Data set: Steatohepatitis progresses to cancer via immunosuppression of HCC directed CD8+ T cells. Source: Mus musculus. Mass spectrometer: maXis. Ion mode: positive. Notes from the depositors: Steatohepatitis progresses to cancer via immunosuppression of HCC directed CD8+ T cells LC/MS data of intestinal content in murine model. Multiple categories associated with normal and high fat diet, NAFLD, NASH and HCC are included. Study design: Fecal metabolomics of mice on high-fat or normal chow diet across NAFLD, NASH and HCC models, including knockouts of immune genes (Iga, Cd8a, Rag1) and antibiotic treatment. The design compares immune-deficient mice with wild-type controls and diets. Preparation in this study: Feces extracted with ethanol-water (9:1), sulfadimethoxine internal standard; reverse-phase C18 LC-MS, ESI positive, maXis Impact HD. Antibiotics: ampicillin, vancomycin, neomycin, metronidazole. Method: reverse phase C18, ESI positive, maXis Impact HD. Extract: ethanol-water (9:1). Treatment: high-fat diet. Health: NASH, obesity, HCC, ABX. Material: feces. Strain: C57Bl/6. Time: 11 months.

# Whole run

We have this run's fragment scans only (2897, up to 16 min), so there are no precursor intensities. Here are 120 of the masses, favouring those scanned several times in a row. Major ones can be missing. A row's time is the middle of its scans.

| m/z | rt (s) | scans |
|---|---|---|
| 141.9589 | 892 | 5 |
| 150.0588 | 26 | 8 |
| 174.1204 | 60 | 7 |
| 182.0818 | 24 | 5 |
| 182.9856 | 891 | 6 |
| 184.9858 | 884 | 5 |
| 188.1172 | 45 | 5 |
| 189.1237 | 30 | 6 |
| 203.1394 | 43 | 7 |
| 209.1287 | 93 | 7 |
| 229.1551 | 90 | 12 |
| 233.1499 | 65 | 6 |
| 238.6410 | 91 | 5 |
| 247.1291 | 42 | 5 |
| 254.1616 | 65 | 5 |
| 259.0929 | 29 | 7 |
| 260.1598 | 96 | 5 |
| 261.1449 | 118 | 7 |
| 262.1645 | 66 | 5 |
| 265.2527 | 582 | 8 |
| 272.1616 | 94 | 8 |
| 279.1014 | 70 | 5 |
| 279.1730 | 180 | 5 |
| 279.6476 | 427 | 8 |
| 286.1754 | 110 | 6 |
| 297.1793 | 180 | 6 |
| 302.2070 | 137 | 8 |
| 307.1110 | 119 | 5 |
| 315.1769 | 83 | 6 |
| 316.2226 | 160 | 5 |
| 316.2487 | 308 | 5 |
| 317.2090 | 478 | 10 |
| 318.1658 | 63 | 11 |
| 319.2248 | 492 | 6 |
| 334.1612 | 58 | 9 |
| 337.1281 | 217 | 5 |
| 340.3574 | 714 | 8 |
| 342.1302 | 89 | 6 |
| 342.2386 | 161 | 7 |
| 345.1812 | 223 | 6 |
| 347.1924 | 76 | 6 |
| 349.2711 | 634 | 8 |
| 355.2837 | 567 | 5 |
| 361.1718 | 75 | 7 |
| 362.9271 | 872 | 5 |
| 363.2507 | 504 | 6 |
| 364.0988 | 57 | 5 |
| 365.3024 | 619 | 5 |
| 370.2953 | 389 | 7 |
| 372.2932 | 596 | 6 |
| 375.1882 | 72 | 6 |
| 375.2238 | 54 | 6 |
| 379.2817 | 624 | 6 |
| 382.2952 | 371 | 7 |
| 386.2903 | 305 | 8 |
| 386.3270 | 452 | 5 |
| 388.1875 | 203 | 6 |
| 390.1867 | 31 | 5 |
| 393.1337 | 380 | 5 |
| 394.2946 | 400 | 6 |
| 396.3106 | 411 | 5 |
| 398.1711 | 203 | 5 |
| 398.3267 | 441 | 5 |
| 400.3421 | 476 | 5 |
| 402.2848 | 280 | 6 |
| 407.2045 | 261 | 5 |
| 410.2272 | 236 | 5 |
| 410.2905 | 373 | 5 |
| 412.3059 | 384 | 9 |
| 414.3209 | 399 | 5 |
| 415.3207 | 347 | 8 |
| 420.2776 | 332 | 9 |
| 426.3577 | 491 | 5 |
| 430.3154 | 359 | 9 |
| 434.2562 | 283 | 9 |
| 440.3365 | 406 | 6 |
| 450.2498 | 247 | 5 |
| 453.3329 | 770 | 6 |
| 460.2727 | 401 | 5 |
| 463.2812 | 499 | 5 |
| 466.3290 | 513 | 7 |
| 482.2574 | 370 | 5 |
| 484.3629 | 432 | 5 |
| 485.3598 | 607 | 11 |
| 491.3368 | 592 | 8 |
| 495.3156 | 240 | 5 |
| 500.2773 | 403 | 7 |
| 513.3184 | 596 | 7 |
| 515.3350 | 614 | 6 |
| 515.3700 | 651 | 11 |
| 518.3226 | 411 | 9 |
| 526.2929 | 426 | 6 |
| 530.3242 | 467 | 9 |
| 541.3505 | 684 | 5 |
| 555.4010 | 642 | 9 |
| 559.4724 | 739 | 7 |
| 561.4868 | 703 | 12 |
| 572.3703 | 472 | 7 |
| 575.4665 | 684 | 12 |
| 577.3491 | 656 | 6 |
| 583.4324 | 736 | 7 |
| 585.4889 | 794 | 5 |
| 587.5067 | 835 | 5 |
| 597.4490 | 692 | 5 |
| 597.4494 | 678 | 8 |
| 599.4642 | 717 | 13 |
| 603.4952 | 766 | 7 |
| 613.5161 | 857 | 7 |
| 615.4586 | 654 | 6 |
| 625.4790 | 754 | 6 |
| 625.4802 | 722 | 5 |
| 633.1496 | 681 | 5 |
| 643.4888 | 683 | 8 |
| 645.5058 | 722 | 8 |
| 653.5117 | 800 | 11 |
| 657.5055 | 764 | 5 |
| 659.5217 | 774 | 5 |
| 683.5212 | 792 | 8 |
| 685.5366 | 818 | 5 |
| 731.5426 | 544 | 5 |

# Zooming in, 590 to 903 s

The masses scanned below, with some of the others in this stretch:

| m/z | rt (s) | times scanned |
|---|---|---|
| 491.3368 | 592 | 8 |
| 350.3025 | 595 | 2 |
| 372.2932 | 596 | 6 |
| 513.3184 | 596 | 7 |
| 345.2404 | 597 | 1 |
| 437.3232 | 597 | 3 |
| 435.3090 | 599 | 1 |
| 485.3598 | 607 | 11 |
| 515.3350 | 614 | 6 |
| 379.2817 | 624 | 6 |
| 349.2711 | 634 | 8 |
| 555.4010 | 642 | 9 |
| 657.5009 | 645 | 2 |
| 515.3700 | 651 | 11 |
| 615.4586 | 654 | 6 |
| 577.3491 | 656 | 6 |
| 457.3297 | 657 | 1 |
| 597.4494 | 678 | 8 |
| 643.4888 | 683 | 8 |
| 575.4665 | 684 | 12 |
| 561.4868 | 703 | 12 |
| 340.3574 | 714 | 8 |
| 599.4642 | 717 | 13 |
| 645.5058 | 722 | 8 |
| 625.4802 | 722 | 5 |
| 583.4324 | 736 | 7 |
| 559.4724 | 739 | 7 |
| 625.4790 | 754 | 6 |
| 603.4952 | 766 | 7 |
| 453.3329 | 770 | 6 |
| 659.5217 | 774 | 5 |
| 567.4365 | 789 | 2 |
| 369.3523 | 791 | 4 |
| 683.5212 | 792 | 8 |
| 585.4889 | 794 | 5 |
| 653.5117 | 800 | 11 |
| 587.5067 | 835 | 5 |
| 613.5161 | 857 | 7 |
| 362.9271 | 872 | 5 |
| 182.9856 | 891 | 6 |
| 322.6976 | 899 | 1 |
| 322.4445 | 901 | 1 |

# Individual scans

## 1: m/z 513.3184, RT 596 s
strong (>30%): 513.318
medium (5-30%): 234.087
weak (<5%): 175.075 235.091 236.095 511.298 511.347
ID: Ion C29H46NaO6+, likely [M+Na]+ of C29H46O6; structure open.

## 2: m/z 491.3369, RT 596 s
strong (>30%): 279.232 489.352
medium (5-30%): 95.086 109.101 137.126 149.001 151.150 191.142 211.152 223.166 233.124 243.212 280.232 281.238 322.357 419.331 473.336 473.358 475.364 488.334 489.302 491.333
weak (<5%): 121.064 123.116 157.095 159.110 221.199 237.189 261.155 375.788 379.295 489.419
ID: Comes out with scan 1, and the two masses fit one molecule, C29H46O6, as [M+Na]+ there and [M+H]+ here. The ion is then C29H47O6+.

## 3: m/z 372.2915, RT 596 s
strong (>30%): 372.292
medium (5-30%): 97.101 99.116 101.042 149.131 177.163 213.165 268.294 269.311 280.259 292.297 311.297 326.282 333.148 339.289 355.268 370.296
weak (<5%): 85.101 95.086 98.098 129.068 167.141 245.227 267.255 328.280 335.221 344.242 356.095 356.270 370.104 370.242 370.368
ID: Best ion formula, uncertain: C21H42NO2S+. This scan alone may not settle the call.

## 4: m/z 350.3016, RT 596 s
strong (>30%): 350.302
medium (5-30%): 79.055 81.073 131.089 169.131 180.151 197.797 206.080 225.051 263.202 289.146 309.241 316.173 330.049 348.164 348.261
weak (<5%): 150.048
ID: Best ion formula, uncertain: C20H41NNaO2+. This ion alone may not settle the call.

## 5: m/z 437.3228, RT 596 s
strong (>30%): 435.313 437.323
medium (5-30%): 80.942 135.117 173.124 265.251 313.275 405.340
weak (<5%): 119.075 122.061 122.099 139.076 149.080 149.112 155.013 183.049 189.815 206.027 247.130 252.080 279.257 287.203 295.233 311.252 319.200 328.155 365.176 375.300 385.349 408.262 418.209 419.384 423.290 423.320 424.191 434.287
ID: Small ions: 139.076 C8H11O2+, 135.117 C10H15+. No formula scored well. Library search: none.

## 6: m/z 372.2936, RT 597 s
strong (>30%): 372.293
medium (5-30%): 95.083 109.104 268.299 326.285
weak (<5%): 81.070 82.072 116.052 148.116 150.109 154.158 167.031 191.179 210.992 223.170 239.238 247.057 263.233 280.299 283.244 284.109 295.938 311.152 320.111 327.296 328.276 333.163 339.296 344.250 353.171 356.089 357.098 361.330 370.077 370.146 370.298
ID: Ion formula C21H42NO2S+; adduct and structure open. This scan alone may not settle the call.

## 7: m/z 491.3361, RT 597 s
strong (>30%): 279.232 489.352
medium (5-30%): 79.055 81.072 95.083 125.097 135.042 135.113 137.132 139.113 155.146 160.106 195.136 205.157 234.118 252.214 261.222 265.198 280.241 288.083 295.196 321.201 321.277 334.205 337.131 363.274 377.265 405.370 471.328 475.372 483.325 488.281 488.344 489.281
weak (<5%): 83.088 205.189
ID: Elutes with scan 1, and together they fit one molecule, C29H46O6, as [M+Na]+ there and [M+H]+ here. That would make the ion C29H47O6+.

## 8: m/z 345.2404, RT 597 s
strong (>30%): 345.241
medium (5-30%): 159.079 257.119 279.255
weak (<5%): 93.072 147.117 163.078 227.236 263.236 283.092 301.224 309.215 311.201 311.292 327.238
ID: Best ion formula, uncertain: C20H34NaO3+. This ion alone may not settle the call.

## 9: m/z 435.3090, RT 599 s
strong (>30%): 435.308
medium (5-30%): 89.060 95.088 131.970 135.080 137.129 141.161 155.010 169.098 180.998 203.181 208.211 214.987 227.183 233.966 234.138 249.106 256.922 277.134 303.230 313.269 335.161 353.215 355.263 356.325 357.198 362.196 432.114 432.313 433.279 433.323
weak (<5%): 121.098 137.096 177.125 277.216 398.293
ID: Small ions: 169.098 C8H13N2O2+, 137.096 C9H13O+, 89.060 C4H9O2+. No formula scored well. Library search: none.

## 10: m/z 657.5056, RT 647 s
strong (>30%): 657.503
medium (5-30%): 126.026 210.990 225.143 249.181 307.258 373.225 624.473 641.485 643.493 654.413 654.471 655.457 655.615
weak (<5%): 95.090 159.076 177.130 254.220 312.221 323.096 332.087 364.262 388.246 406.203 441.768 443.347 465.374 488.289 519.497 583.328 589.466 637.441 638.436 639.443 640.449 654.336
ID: Ion formula C39H70NaO6+; adduct and structure open. This ion alone may not settle the call.

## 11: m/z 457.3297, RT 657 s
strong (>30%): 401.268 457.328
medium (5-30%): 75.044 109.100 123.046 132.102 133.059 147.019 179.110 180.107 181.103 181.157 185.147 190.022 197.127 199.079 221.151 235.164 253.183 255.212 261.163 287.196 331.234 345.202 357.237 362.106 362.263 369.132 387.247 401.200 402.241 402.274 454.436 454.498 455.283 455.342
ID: Precursor loses C4H8 to 401.268. Small ions: 132.102 C6H14NO2+, 75.044 C3H7O2+. No formula scored well. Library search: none.

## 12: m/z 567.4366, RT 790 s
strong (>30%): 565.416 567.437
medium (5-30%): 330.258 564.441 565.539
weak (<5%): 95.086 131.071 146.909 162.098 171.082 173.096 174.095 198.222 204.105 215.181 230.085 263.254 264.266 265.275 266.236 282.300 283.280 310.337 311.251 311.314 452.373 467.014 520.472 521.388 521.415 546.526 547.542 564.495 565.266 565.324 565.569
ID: Small ions: 173.096 C12H13O+, 95.086 C7H11+. No formula scored well. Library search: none.

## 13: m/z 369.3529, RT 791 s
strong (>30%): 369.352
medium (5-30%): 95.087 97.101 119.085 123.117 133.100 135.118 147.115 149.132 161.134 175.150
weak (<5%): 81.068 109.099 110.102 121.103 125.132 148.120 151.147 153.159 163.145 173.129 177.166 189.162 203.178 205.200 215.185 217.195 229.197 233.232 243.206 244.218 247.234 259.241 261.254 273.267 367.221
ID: Small ions: 125.132 C9H17+, 123.117 C9H15+, 119.085 C9H11+, 97.101 C7H13+. No formula scored well. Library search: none.

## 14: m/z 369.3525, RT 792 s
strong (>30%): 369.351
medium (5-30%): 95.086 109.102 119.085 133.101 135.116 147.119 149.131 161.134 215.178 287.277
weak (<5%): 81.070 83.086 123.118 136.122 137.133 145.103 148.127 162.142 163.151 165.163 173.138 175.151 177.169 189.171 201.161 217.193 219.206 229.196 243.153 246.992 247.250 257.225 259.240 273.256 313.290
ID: Precursor loses C4H8 to 313.290. Ion formula C27H45+; adduct and structure open. This scan alone may not settle the call.

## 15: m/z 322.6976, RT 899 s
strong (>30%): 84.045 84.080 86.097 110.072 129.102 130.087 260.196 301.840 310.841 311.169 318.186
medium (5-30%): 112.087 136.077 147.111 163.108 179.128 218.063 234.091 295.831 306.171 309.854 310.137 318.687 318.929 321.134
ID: Small ions: 86.097 C5H12N+. No formula scored well. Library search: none.

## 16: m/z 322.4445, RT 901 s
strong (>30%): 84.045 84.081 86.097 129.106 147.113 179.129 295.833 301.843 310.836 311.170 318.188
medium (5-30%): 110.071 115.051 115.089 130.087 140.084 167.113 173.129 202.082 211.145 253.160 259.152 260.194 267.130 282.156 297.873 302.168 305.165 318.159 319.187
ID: Small ions: 84.081 C5H10N+, 84.045 C4H6NO+. No formula scored well. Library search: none.

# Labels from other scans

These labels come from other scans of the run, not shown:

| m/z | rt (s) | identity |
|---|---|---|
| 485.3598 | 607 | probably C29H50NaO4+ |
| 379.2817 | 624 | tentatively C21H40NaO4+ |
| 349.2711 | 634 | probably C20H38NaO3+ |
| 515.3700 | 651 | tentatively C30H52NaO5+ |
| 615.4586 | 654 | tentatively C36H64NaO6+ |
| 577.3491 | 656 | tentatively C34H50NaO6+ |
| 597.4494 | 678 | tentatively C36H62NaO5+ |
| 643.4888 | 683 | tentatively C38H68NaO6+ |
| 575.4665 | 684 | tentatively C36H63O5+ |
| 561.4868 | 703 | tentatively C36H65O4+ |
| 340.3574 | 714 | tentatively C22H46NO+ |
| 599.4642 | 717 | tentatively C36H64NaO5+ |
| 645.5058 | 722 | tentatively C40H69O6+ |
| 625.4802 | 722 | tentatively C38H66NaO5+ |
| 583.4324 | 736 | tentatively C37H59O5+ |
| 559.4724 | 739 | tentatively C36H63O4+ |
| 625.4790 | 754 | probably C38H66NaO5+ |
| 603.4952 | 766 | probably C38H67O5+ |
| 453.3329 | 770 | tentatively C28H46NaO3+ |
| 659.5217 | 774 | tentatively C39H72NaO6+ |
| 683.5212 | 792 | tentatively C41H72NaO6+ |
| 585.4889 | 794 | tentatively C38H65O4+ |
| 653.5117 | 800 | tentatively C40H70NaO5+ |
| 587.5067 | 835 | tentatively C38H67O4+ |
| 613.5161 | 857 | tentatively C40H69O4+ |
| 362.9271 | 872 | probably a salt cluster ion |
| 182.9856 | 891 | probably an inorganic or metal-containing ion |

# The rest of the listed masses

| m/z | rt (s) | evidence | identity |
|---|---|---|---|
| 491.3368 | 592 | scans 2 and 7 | probably C29H46O6 [M+H]+ |
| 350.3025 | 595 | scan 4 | tentatively C20H41NNaO2+ |
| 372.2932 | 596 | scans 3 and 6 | tentatively C21H42NO2S+ |
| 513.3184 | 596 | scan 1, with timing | probably [M+Na]+ of the molecule that gives 491.3368 (C29H46O6) |
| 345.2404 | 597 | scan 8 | tentatively C20H34NaO3+ |
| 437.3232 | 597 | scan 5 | unknown |
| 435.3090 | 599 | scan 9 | unknown |
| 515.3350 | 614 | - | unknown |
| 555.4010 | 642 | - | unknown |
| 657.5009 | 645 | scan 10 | probably C39H70NaO6+ |
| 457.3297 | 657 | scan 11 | unknown |
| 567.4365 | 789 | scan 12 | unknown |
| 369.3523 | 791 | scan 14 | probably C27H45+ |
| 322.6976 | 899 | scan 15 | unknown |
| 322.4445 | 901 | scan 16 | unknown |

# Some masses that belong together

- At 592 s, 2 masses probably come from one molecule, C29H46O6: 491.3368 [M+H]+ and 513.3184 [M+Na]+.